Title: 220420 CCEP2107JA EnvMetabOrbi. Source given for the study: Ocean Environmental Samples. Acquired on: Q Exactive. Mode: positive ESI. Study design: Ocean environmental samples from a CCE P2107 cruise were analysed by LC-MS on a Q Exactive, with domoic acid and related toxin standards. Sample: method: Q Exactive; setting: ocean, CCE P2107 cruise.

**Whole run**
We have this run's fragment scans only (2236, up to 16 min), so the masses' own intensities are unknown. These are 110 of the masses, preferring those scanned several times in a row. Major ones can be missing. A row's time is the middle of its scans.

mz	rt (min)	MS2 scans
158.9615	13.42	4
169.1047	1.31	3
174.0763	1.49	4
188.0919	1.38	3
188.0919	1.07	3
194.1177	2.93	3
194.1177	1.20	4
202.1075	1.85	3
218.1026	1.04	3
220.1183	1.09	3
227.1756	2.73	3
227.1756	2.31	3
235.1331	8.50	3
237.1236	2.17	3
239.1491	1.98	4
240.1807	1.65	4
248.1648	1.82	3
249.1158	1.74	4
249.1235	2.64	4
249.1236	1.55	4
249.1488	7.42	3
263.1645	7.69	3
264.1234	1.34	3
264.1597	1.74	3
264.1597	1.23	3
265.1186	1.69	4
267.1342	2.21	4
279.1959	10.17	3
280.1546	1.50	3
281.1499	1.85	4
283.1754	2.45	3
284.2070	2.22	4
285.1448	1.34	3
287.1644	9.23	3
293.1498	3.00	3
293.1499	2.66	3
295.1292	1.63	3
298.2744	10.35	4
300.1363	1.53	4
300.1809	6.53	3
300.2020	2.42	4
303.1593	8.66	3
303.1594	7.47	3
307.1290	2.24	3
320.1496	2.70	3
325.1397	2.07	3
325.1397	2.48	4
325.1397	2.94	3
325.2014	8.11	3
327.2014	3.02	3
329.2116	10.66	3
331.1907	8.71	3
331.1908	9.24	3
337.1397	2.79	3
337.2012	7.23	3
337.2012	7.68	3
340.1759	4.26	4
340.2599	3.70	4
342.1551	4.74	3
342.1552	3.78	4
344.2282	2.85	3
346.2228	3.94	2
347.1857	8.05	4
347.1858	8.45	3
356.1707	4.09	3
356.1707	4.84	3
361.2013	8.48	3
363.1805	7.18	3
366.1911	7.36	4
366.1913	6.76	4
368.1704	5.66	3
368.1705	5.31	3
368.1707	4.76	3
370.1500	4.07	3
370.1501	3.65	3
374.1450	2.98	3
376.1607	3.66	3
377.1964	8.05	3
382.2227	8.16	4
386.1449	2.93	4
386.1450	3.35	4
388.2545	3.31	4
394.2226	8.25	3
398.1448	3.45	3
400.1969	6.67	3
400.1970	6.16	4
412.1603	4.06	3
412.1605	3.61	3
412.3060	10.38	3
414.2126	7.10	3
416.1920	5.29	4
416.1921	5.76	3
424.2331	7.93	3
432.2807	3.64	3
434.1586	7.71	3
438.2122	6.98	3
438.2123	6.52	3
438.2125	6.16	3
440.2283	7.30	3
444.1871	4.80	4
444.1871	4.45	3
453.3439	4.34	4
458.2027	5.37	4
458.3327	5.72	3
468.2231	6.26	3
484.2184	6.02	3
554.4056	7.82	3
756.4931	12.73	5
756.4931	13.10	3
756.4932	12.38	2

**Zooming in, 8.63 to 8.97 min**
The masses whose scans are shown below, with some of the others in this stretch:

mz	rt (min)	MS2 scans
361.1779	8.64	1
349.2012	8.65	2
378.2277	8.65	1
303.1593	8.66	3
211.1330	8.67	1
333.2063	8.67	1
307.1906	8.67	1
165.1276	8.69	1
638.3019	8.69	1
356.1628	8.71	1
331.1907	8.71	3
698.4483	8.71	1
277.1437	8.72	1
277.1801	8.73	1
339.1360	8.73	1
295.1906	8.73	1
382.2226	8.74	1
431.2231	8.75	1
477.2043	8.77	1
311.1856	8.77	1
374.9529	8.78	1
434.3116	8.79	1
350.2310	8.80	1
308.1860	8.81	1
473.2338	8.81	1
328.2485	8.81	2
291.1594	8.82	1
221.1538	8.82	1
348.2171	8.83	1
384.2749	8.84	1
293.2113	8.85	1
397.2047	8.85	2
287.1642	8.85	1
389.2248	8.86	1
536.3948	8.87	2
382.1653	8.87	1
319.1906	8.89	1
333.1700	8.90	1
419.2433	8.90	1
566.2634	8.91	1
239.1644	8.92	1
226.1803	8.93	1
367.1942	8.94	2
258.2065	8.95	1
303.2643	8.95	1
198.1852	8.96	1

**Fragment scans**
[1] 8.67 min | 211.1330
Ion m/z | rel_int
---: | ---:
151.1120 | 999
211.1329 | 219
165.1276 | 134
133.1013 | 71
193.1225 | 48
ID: Likely formula C12H18O3 ([M+H]+, ion C12H19O3+). Estimated probability 0.92.
Candidates for C12H18O3 [M+H]+, with the chance of each: Jasmonic acid, CCC=CCC1C(=O)CCC1CC(=O)O: 0.21 | CCCc1oc(CCC(=O)O)c(C)c1C (in silico): 0.09 | other: 0.70
Peak assignments: 211.1329: C12H19O3+ precursor | 193.1225: C12H17O2+ loss of H2O | 165.1276: C11H17O+ loss of CH2O2 | 151.1120: C10H15O+ loss of C2H4O2

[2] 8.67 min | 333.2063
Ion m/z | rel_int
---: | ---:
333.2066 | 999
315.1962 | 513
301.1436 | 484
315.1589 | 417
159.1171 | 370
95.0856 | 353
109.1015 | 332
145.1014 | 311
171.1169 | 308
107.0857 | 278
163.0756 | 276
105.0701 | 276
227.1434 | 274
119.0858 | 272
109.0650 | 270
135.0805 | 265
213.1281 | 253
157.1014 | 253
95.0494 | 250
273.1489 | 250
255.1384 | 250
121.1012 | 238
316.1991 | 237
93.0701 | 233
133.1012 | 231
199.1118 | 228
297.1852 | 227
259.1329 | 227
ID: Ion formula C20H29O4+; adduct and structure open. Estimated probability 1.00.
Peak assignments: 333.2066: C20H29O4+ precursor | 315.1962: C20H27O3+ loss of H2O | 297.1852: C20H25O2+ loss of 2 H2O | 273.1489: C17H21O3+ loss of C3H8O | 259.1329: C16H19O3+ loss of C4H10O | 255.1384: C17H19O2+ | 227.1434: C16H19O+ loss of C4H10O3 | 213.1281: C15H17O+ loss of C5H12O3 | 199.1118: C14H15O+ loss of C6H14O3 | 171.1169: C13H15+ loss of C7H14O4 | 163.0756: C10H11O2+ loss of C10H18O2 | 159.1171: C12H15+ loss of C8H14O4 | 157.1014: C12H13+ loss of C8H16O4 | 135.0805: C9H11O+ loss of C11H18O3 | 121.1012: C9H13+ | 119.0858: C9H11+ | 109.1015: C8H13+ | 109.0650: C7H9O+ | 107.0857: C8H11+ | 105.0701: C8H9+ | 95.0856: C7H11+ | 95.0494: C6H7O+ | 93.0701: C7H9+

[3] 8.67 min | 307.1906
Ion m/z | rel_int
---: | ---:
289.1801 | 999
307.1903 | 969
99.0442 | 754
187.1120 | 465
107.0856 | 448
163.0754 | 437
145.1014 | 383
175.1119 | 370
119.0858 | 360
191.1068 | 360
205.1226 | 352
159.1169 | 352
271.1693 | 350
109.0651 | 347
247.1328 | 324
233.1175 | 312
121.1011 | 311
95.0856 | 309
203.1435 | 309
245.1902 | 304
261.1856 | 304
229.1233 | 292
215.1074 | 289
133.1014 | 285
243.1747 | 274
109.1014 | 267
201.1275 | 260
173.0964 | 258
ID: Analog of parthenolide (C=C1C(=O)OC2C1CCC(C)=CCCC1(C)OC21); mass difference +58.0419, +C3H6O. So [M+H]+ of C18H26O4. The formula is firmer than the structure.
Peak assignments: 307.1903: C18H27O4+ precursor | 289.1801: C18H25O3+ loss of H2O | 271.1693: C18H23O2+ loss of 2 H2O | 261.1856: C17H25O2+ loss of CH2O2 | 247.1328: C15H19O3+ loss of C3H8O | 245.1902: C17H25O+ loss of CH2O3 | 243.1747: C17H23O+ loss of CH2O2 + H2O | 233.1175: C14H17O3+ loss of C4H10O | 229.1233: C15H17O2+ | 205.1226: C13H17O2+ loss of C5H10O2 | 203.1435: C14H19O+ loss of C4H8O3 | 201.1275: C14H17O+ loss of C4H10O3 | 191.1068: C12H15O2+ loss of C6H12O2 | 187.1120: C13H15O+ loss of C5H12O3 | 175.1119: C12H15O+ loss of C6H12O3 | 173.0964: C12H13O+ loss of C6H14O3 | 159.1169: C12H15+ loss of C6H12O4 | 121.1011: C9H13+ loss of C9H14O4 | 119.0858: C9H11+ loss of C9H16O4 | 109.1014: C8H13+ loss of C10H14O4 | 109.0651: C7H9O+ loss of C11H18O3 | 107.0856: C8H11+ | 95.0856: C7H11+

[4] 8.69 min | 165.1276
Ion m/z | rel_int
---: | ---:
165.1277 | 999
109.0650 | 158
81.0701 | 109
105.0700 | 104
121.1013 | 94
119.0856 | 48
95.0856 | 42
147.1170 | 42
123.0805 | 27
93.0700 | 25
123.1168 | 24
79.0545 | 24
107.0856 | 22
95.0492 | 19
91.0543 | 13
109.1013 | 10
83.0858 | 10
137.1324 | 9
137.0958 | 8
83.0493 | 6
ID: Ion formula C11H17O+; adduct and structure open. Estimated probability 1.00.
Peak assignments: 165.1277: C11H17O+ precursor | 147.1170: C11H15+ loss of H2O | 137.1324: C10H17+ loss of CO | 137.0958: C9H13O+ loss of C2H4 | 123.1168: C9H15+ loss of C2H2O | 123.0805: C8H11O+ loss of C3H6 | 121.1013: C9H13+ loss of C2H4O | 119.0856: C9H11+ loss of C2H6O | 109.1013: C8H13+ loss of C3H4O | 109.0650: C7H9O+ loss of C4H8 | 107.0856: C8H11+ loss of C3H6O | 105.0700: C8H9+ loss of C3H8O | 95.0856: C7H11+ loss of C4H6O | 95.0492: C6H7O+ loss of C5H10 | 93.0700: C7H9+ loss of C4H8O | 91.0543: C7H7+ loss of C4H10O | 83.0858: C6H11+ loss of C5H6O | 83.0493: C5H7O+ loss of C6H10 | 81.0701: C6H9+ loss of C5H8O | 79.0545: C6H7+ loss of C5H10O

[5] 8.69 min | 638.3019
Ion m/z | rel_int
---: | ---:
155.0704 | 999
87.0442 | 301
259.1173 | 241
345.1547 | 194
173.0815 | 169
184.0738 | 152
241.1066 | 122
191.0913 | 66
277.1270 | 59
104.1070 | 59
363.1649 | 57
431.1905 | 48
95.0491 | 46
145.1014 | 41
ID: Likely CC(O)CC(=O)OC(C)CC(=O)OC(C)CC(=O)OC(C)CC(=O)OC(C)CC(=O)OC(C)CC(=O)OC(C)CC(=O)O (C28H44O15, [M+NH4]+). Estimated probability 0.73. Class: Carboxylic acids and derivatives.
Candidates for C28H44O15 [M+NH4]+, with the chance of each: CC(O)CC(=O)OC(C)CC(=O)OC(C)CC(=O)OC(C)CC(=O)OC(C)CC(=O)OC(C)CC(=O)OC(C)CC(=O)O: 0.73 | other: 0.27
Peak assignments: 431.1905: C20H31O10+ | 363.1649: C16H27O9+ | 345.1547: C16H25O8+ | 259.1173: C12H19O6+ | 241.1066: C12H17O5+ | 191.0913: C8H15O5+ | 173.0815: C8H13O4+ | 155.0704: C8H11O3+ | 95.0491: C6H7O+ | 87.0442: C4H7O2+

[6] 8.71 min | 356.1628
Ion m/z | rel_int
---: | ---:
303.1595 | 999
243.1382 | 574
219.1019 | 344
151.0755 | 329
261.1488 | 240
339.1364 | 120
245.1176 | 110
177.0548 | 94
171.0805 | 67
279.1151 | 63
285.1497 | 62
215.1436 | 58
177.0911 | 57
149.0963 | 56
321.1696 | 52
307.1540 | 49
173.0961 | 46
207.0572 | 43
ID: Ion formula probably C18H27ClNO4+. Estimated probability 0.76.
Peak assignments: 339.1364: C18H24ClO4+ loss of NH3 | 279.1151: C16H20ClO2+ loss of C2H7NO2 | 261.1488: C16H21O3+ loss of C2H6ClNO | 245.1176: C15H17O3+ | 243.1382: C16H19O2+ | 219.1019: C13H15O3+ loss of C5H12ClNO | 215.1436: C15H19O+ loss of C3H8ClNO3 | 207.0572: C12H12ClO+ loss of C6H15NO3 | 177.0911: C11H13O2+ loss of C7H14ClNO2 | 177.0548: C10H9O3+ loss of C8H18ClNO | 173.0961: C12H13O+ loss of C6H14ClNO3 | 171.0805: C12H11O+ | 151.0755: C9H11O2+ | 149.0963: C10H13O+

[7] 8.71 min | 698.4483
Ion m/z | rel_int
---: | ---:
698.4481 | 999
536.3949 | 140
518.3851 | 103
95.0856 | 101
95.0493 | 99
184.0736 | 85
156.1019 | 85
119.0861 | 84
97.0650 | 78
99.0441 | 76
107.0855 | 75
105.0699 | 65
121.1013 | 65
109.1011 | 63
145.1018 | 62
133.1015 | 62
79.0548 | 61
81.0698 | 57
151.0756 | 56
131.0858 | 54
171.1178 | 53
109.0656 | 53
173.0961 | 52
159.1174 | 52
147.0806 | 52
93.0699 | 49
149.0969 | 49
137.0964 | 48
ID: Formula only (level 4): ion C37H64NO11+; adduct uncertain.
Peak assignments: 698.4481: C37H64NO11+ precursor | 536.3949: C31H54NO6+ loss of C6H10O5 | 518.3851: C31H52NO5+ loss of C6H12O6 | 173.0961: C12H13O+ | 171.1178: C13H15+ | 159.1174: C12H15+ | 156.1019: C8H14NO2+ | 151.0756: C9H11O2+ | 149.0969: C10H13O+ | 147.0806: C10H11O+ | 137.0964: C9H13O+ | 131.0858: C10H11+ | 121.1013: C9H13+ | 119.0861: C9H11+ | 109.1011: C8H13+ | 109.0656: C7H9O+ | 107.0855: C8H11+ | 105.0699: C8H9+ | 99.0441: C5H7O2+ | 97.0650: C6H9O+ | 95.0856: C7H11+ | 95.0493: C6H7O+ | 93.0699: C7H9+ | 81.0698: C6H9+ | 79.0548: C6H7+

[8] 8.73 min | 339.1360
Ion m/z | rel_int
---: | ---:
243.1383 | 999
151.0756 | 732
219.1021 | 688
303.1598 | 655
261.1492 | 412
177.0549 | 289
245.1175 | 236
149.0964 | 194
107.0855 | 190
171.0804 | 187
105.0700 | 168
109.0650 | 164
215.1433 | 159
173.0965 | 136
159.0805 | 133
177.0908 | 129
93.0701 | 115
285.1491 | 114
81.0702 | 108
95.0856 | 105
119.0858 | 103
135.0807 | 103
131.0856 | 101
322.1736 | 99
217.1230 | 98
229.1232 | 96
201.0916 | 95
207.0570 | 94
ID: Ion formula probably C18H24ClO4+. Another ion of the same compound would help confirm this. Estimated probability 0.73.
Peak assignments: 303.1598: C18H23O4+ loss of HCl | 285.1491: C18H21O3+ | 261.1492: C16H21O3+ loss of C2H3ClO | 245.1175: C15H17O3+ loss of C3H7ClO | 243.1383: C16H19O2+ loss of C2H5ClO2 | 229.1232: C15H17O2+ loss of C3H7ClO2 | 219.1021: C13H15O3+ loss of C5H9ClO | 217.1230: C14H17O2+ loss of C4H7ClO2 | 215.1433: C15H19O+ loss of C3H5ClO3 | 207.0570: C12H12ClO+ loss of C6H12O3 | 201.0916: C13H13O2+ loss of C5H11ClO2 | 177.0908: C11H13O2+ loss of C7H11ClO2 | 177.0549: C10H9O3+ loss of C8H15ClO | 173.0965: C12H13O+ loss of C6H11ClO3 | 171.0804: C12H11O+ loss of C6H13ClO3 | 159.0805: C11H11O+ loss of C7H13ClO3 | 151.0756: C9H11O2+ loss of C9H13ClO2 | 149.0964: C10H13O+ loss of C8H11ClO3 | 135.0807: C9H11O+ | 131.0856: C10H11+ | 119.0858: C9H11+ | 109.0650: C7H9O+ | 107.0855: C8H11+ | 105.0700: C8H9+ | 95.0856: C7H11+ | 93.0701: C7H9+ | 81.0702: C6H9+

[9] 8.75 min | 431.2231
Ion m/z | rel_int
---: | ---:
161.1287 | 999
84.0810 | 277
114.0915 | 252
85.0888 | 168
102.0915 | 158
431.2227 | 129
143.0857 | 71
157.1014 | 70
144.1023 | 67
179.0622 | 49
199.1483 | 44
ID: By mass alone: 161.1287 C7H17N2O2+, 157.1014 C12H13+, 144.1023 C7H14NO2+, 143.0857 C11H11+, 114.0915 C6H12NO+, 102.0915 C5H12NO+, 84.0810 C5H10N+. Commonly read as 84.0810 (lysine or pipecolate immonium), though other structures fit. Candidate ion formulas, none certain: C22H37Cl2N2O2+ 0.09.

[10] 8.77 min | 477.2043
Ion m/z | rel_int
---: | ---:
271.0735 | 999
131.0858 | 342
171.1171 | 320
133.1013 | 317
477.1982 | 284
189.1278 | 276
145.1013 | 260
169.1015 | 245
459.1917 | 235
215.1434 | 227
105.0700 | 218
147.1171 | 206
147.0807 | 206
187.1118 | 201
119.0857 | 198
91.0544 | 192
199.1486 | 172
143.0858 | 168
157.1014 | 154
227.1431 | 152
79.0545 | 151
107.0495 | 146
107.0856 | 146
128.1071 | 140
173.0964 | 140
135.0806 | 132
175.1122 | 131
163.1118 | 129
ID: By mass alone: 171.1171 C13H15+, 169.1015 C13H13+, 163.1118 C11H15O+, 157.1014 C12H13+, 147.1171 C11H15+, 143.0858 C11H11+, 135.0806 C9H11O+, 131.0858 C10H11+, 128.1071 C7H14NO+, 119.0857 C9H11+, 107.0856 C8H11+, 107.0495 C7H7O+, 105.0700 C8H9+, 91.0544 C7H7+, 79.0545 C6H7+. Commonly read as 91.0544 (benzyl or tropylium), though other structures fit.

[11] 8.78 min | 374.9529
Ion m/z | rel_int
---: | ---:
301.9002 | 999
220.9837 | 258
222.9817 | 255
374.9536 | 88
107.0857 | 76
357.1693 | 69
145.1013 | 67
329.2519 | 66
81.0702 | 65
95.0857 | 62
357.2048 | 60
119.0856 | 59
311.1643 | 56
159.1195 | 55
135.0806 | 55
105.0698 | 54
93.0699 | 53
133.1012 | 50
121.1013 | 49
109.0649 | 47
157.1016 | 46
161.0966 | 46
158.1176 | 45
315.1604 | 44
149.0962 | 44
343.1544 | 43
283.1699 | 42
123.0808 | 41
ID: By mass alone: 135.0806 C9H11O+, 119.0856 C9H11+, 107.0857 C8H11+, 105.0698 C8H9+, 95.0857 C7H11+, 93.0699 C7H9+, 81.0702 C6H9+. Candidate ion formulas, none certain: C16H9BrClN2O2+ 0.10.

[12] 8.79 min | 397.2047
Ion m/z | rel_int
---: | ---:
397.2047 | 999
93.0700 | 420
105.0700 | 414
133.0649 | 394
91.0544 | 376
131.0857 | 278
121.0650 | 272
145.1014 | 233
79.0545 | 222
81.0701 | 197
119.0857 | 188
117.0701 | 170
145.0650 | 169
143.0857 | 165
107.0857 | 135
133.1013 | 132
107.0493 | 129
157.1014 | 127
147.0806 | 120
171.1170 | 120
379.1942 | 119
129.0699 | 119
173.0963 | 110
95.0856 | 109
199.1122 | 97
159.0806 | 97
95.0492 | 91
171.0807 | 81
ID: Neutral losses: H2O to 379.1942. Candidate ion formulas, none certain: C21H33O5S+ 0.75; C24H30ClN2O+ 0.17. Assuming C21H33O5S+: fragment formulas: 379.1942 C21H31O4S+, 199.1122 C14H15O+, 173.0963 C12H13O+, 171.1170 C13H15+, 171.0807 C12H11O+, 159.0806 C11H11O+, 157.1014 C12H13+, 147.0806 C10H11O+, 145.0650 C10H9O+, 143.0857 C11H11+, 133.0649 C9H9O+, 131.0857 C10H11+, 129.0699 C10H9+, 121.0650 C8H9O+, 119.0857 C9H11+, 117.0701 C9H9+, 107.0857 C8H11+, 107.0493 C7H7O+, 105.0700 C8H9+, 95.0856 C7H11+, 95.0492 C6H7O+, 93.0700 C7H9+, 91.0544 C7H7+, 81.0701 C6H9+, 79.0545 C6H7+.

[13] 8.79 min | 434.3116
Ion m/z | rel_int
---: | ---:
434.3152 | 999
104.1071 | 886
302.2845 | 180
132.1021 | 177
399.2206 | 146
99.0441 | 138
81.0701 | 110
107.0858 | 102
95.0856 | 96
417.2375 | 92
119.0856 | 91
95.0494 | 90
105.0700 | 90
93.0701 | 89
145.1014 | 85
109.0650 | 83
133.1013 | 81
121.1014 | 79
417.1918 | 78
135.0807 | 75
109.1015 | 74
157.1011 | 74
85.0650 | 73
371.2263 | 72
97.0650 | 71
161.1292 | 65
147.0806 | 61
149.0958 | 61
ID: Candidate ion formulas, none certain: C22H44NO7+ 0.51. Assuming C22H44NO7+: assigned ions: 302.2845 C21H36N+, 157.1011 C12H13+, 149.0958 C10H13O+, 147.0806 C10H11O+, 135.0807 C9H11O+, 121.1014 C9H13+, 119.0856 C9H11+, 109.1015 C8H13+, 109.0650 C7H9O+, 107.0858 C8H11+, 105.0700 C8H9+, 99.0441 C5H7O2+, 97.0650 C6H9O+, 95.0856 C7H11+, 95.0494 C6H7O+, 93.0701 C7H9+, 85.0650 C5H9O+, 81.0701 C6H9+.

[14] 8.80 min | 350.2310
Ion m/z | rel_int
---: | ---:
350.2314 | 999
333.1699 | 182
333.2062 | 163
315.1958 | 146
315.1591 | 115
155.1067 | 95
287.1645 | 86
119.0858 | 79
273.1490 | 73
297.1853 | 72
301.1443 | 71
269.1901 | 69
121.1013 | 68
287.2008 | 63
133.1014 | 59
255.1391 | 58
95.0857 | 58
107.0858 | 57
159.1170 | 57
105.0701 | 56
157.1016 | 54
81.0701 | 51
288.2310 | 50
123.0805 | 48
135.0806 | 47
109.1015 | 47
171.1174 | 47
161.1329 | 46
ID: Ion formula probably C18H33NNaO4+. Another ion of the same compound would help confirm this. Estimated probability 0.84.
Peak assignments: 350.2314: C18H33NNaO4+ precursor | 288.2310: C17H31NNaO+ loss of CH2O3 | 171.1174: C13H15+ | 161.1329: C12H17+ | 159.1170: C12H15+ | 157.1016: C12H13+ | 155.1067: C9H15O2+ loss of C9H18NNaO2 | 135.0806: C9H11O+ | 123.0805: C8H11O+ | 121.1013: C9H13+ | 119.0858: C9H11+ | 109.1015: C8H13+ | 107.0858: C8H11+ | 105.0701: C8H9+ | 95.0857: C7H11+ | 81.0701: C6H9+

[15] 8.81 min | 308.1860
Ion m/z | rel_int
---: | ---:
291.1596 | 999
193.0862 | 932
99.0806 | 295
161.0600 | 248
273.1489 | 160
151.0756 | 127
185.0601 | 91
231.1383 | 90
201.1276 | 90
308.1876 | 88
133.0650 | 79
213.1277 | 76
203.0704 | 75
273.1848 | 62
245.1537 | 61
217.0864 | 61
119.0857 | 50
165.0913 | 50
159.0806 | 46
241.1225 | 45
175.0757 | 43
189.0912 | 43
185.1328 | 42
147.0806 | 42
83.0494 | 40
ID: Likely formula C17H22O4 ([M+NH4]+, ion C17H26NO4+). Estimated probability 0.99.
Peak assignments: 308.1876: C17H26NO4+ precursor | 291.1596: C17H23O4+ loss of NH3 | 273.1489: C17H21O3+ loss of H2O + NH3 | 245.1537: C16H21O2+ loss of CH5NO2 | 241.1225: C16H17O2+ | 231.1383: C15H19O2+ loss of C2H7NO2 | 213.1277: C15H17O+ | 201.1276: C14H17O+ loss of C3H9NO3 | 193.0862: C11H13O3+ loss of C6H13NO | 189.0912: C12H13O2+ loss of C5H13NO2 | 185.1328: C14H17+ loss of C3H9NO4 | 175.0757: C11H11O2+ loss of C6H15NO2 | 165.0913: C10H13O2+ loss of C7H13NO2 | 161.0600: C10H9O2+ loss of C7H17NO2 | 159.0806: C11H11O+ loss of C6H15NO3 | 151.0756: C9H11O2+ loss of C8H15NO2 | 147.0806: C10H11O+ loss of C7H15NO3 | 133.0650: C9H9O+ loss of C8H17NO3 | 119.0857: C9H11+ loss of C8H15NO4 | 99.0806: C6H11O+ | 83.0494: C5H7O+

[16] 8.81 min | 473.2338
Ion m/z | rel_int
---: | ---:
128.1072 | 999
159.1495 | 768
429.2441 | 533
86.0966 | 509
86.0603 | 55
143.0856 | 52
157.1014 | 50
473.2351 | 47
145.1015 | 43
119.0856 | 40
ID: Neutral losses: CO2 to 429.2441. By mass alone: 159.1495 C8H19N2O+, 143.0856 C11H11+, 128.1072 C7H14NO+, 86.0966 C5H12N+, 86.0603 C4H8NO+. Commonly read as 86.0966 (leucine or isoleucine immonium), though other structures fit. Candidate ion formulas, none certain: C18H37N2O12+ 0.10.

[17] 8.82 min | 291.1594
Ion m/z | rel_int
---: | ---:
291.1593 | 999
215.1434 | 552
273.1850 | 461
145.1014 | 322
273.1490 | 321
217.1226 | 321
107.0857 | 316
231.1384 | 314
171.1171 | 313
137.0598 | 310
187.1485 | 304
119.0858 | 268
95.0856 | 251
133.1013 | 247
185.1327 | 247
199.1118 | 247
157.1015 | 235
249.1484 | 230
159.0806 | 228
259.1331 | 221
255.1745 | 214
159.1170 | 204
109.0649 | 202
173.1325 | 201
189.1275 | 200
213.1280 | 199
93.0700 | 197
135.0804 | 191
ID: Elutes with scan 15, and together they fit one molecule, C17H22O4, as [M+NH4]+ there and [M+H]+ here. That would make the ion C17H23O4+.
Peak assignments: 291.1593: C17H23O4+ precursor | 273.1490: C17H21O3+ loss of H2O | 259.1331: C16H19O3+ loss of CH4O | 249.1484: C15H21O3+ loss of C2H2O | 231.1384: C15H19O2+ loss of C2H4O2 | 217.1226: C14H17O2+ loss of C3H6O2 | 215.1434: C15H19O+ loss of C2H4O3 | 213.1280: C15H17O+ loss of C2H6O3 | 199.1118: C14H15O+ loss of C3H8O3 | 189.1275: C13H17O+ loss of C4H6O3 | 187.1485: C14H19+ loss of C3H4O4 | 185.1327: C14H17+ loss of C3H6O4 | 173.1325: C13H17+ loss of C4H6O4 | 171.1171: C13H15+ loss of C4H8O4 | 159.1170: C12H15+ loss of C5H8O4 | 159.0806: C11H11O+ loss of C6H12O3 | 157.1015: C12H13+ loss of C5H10O4 | 137.0598: C8H9O2+ loss of C9H14O2 | 135.0804: C9H11O+ loss of C8H12O3 | 119.0858: C9H11+ loss of C8H12O4 | 109.0649: C7H9O+ loss of C10H14O3 | 107.0857: C8H11+ loss of C9H12O4 | 95.0856: C7H11+ loss of C10H12O4 | 93.0700: C7H9+ loss of C10H14O4

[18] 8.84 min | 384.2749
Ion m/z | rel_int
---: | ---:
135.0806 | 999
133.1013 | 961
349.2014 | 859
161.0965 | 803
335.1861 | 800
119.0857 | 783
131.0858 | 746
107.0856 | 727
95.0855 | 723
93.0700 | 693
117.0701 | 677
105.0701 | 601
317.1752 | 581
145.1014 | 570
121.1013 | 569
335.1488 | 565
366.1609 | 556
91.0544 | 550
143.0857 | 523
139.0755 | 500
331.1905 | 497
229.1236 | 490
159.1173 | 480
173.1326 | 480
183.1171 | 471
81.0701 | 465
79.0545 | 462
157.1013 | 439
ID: Ion formula C21H38NO5+; adduct and structure open. A better scan would help confirm this. Estimated probability 0.93.
Peak assignments: 183.1171: C14H15+ | 173.1326: C13H17+ | 161.0965: C11H13O+ | 159.1173: C12H15+ | 157.1013: C12H13+ | 143.0857: C11H11+ | 139.0755: C8H11O2+ | 135.0806: C9H11O+ | 131.0858: C10H11+ | 121.1013: C9H13+ | 119.0857: C9H11+ | 117.0701: C9H9+ | 107.0856: C8H11+ | 105.0701: C8H9+ | 95.0855: C7H11+ | 93.0700: C7H9+ | 91.0544: C7H7+ | 81.0701: C6H9+ | 79.0545: C6H7+

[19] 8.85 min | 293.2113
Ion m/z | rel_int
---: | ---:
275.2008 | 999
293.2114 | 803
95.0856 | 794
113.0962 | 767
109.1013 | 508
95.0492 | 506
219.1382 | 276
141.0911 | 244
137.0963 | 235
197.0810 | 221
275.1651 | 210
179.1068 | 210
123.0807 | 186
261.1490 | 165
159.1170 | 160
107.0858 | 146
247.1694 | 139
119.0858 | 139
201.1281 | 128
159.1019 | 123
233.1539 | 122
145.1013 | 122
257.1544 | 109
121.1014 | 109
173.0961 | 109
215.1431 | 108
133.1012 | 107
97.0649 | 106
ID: Ion formula C18H29O3+; adduct and structure open. Estimated probability 0.99.
Peak assignments: 293.2114: C18H29O3+ precursor | 275.2008: C18H27O2+ loss of H2O | 247.1694: C16H23O2+ loss of C2H6O | 233.1539: C15H21O2+ loss of C3H8O | 219.1382: C14H19O2+ loss of C4H10O | 215.1431: C15H19O+ | 179.1068: C11H15O2+ loss of C7H14O | 159.1170: C12H15+ loss of C6H14O3 | 159.1019: C8H15O3+ loss of C10H14 | 141.0911: C8H13O2+ loss of C10H16O | 137.0963: C9H13O+ loss of C9H16O2 | 123.0807: C8H11O+ loss of C10H18O2 | 121.1014: C9H13+ loss of C9H16O3 | 119.0858: C9H11+ loss of C9H18O3 | 113.0962: C7H13O+ loss of C11H16O2 | 109.1013: C8H13+ loss of C10H16O3 | 107.0858: C8H11+ loss of C10H18O3 | 97.0649: C6H9O+ loss of C12H20O2 | 95.0856: C7H11+ loss of C11H18O3 | 95.0492: C6H7O+ loss of C12H22O2

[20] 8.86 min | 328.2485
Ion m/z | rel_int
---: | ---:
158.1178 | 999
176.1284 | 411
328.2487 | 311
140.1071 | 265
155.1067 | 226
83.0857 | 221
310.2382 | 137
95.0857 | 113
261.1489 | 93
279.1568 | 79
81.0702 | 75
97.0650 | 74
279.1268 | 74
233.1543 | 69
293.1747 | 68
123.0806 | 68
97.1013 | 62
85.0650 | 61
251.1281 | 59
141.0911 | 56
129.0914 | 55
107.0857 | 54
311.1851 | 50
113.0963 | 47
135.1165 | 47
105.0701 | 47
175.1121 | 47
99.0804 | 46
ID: [M+H]+ of C18H33NO4; probably CC(C)CC1NC(=O)CCCCCCCC(C)OC(=O)CC1O or a near isomer. Estimated probability 0.77.
Peak assignments: 328.2487: C18H34NO4+ precursor | 310.2382: C18H32NO3+ loss of H2O | 233.1543: C15H21O2+ | 176.1284: C8H18NO3+ loss of C10H16O | 175.1121: C12H15O+ | 158.1178: C8H16NO2+ loss of C10H18O2 | 155.1067: C9H15O2+ loss of C9H19NO2 | 141.0911: C8H13O2+ loss of C10H21NO2 | 140.1071: C8H14NO+ loss of C10H20O3 | 135.1165: C10H15+ loss of C8H19NO4 | 129.0914: C7H13O2+ loss of C11H21NO2 | 123.0806: C8H11O+ | 113.0963: C7H13O+ | 107.0857: C8H11+ | 105.0701: C8H9+ | 99.0804: C6H11O+ | 97.1013: C7H13+ | 97.0650: C6H9O+ | 95.0857: C7H11+ | 85.0650: C5H9O+ | 83.0857: C6H11+ | 81.0702: C6H9+

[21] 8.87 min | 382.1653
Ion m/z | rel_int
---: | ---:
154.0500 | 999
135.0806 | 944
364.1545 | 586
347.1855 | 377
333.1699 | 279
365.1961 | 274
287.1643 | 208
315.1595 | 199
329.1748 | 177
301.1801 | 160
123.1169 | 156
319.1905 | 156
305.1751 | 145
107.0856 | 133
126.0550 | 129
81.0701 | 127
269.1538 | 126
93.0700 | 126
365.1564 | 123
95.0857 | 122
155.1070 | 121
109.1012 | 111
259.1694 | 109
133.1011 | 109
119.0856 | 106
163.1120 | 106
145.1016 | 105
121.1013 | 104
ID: Ion formula probably C22H24NO5+. Estimated probability 0.56.
Peak assignments: 364.1545: C22H22NO4+ loss of H2O | 315.1595: C19H23O4+ loss of C3HNO | 269.1538: C18H21O2+ loss of C4H3NO3 | 163.1120: C11H15O+ | 155.1070: C9H15O2+ | 154.0500: C7H8NO3+ | 135.0806: C9H11O+ | 126.0550: C6H8NO2+ | 123.1169: C9H15+ | 121.1013: C9H13+ | 119.0856: C9H11+ | 109.1012: C8H13+ | 107.0856: C8H11+ | 95.0857: C7H11+ | 93.0700: C7H9+ | 81.0701: C6H9+

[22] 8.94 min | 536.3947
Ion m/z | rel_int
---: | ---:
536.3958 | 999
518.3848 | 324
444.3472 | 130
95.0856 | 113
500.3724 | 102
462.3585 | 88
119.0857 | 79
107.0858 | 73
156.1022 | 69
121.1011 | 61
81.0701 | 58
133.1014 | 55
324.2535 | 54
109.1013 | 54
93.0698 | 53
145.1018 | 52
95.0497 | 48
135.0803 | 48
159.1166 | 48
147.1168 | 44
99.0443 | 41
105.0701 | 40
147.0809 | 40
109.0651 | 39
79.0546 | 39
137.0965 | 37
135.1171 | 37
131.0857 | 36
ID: Ion formula C31H54NO6+; adduct and structure open. Estimated probability 0.99.
Peak assignments: 536.3958: C31H54NO6+ precursor | 518.3848: C31H52NO5+ loss of H2O | 462.3585: C28H48NO4+ loss of C3H6O2 | 444.3472: C28H46NO3+ loss of C3H8O3 | 324.2535: C19H34NO3+ | 159.1166: C12H15+ | 156.1022: C8H14NO2+ | 147.1168: C11H15+ | 147.0809: C10H11O+ | 137.0965: C9H13O+ | 135.1171: C10H15+ | 135.0803: C9H11O+ | 131.0857: C10H11+ | 121.1011: C9H13+ | 119.0857: C9H11+ | 109.1013: C8H13+ | 109.0651: C7H9O+ | 107.0858: C8H11+ | 105.0701: C8H9+ | 99.0443: C5H7O2+ | 95.0856: C7H11+ | 95.0497: C6H7O+ | 93.0698: C7H9+ | 81.0701: C6H9+ | 79.0546: C6H7+

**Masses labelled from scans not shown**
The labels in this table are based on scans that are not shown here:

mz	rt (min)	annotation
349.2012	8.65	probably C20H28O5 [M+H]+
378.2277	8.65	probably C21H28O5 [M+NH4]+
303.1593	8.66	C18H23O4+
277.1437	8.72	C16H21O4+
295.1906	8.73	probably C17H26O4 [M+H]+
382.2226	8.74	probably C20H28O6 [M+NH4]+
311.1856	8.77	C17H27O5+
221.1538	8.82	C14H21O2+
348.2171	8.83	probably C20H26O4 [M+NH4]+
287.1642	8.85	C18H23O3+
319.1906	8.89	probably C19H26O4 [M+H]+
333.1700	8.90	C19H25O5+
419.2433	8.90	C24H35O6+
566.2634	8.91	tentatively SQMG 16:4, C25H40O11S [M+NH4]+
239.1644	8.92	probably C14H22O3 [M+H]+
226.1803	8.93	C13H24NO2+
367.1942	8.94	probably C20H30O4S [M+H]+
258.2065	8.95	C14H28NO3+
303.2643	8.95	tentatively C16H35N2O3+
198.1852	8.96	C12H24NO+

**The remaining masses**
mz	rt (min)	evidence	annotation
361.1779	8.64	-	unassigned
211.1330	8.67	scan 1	probably C12H18O3 [M+H]+
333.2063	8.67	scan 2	C20H29O4+
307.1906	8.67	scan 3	probably C18H26O4 [M+H]+
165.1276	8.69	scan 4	C11H17O+
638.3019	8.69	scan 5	likely CC(O)CC(=O)OC(C)CC(=O)OC(C)CC(=O)OC(C)CC(=O)OC(C)CC(=O)OC(C)CC(=O)OC(C)CC(=O)O, C28H44O15 [M+NH4]+, usually a lab contaminant
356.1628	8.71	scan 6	tentatively C18H27ClNO4+
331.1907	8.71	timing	probably [M+H-H2O]+ of the molecule that gives 349.2012 (C20H28O5)
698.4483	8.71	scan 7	C37H64NO11+
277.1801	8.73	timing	probably [M+H-H2O]+ of the molecule that gives 295.1906 (C17H26O4)
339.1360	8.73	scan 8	tentatively C18H24ClO4+
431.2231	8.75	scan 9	unassigned
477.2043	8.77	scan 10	unassigned
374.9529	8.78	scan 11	unassigned
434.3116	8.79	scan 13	unassigned
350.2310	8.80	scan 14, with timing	probably [M+Na]+ of the molecule that gives 328.2485 (likely CC(C)CC1NC(=O)CCCCCCCC(C)OC(=O)CC1O or an isomer)
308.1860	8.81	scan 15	probably C17H22O4 [M+NH4]+
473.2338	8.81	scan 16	unassigned
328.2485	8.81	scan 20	likely CC(C)CC1NC(=O)CCCCCCCC(C)OC(=O)CC1O or an isomer, C18H33NO4 [M+H]+
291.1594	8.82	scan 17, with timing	probably [M+H]+ of the molecule that gives 308.1860 (C17H22O4)
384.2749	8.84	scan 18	probably C21H38NO5+
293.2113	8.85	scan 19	C18H29O3+
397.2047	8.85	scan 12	unassigned
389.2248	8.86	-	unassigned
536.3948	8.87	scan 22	C31H54NO6+
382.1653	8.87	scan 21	tentatively C22H24NO5+

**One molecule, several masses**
- At 8.65 min, 2 masses probably come from one molecule, C20H28O5: 349.2012 [M+H]+ and 331.1907 [M+H-H2O]+.
- At 8.73 min, 2 masses probably come from one molecule, C17H26O4: 295.1906 [M+H]+ and 277.1801 [M+H-H2O]+.
- At 8.81 min, 2 masses probably come from one molecule, C17H22O4: 308.1860 [M+NH4]+ and 291.1594 [M+H]+.
- At 8.81 min, 2 masses probably come from one molecule, likely CC(C)CC1NC(=O)CCCCCCCC(C)OC(=O)CC1O or an isomer (C18H33NO4): 328.2485 [M+H]+ and 350.2310 [M+Na]+.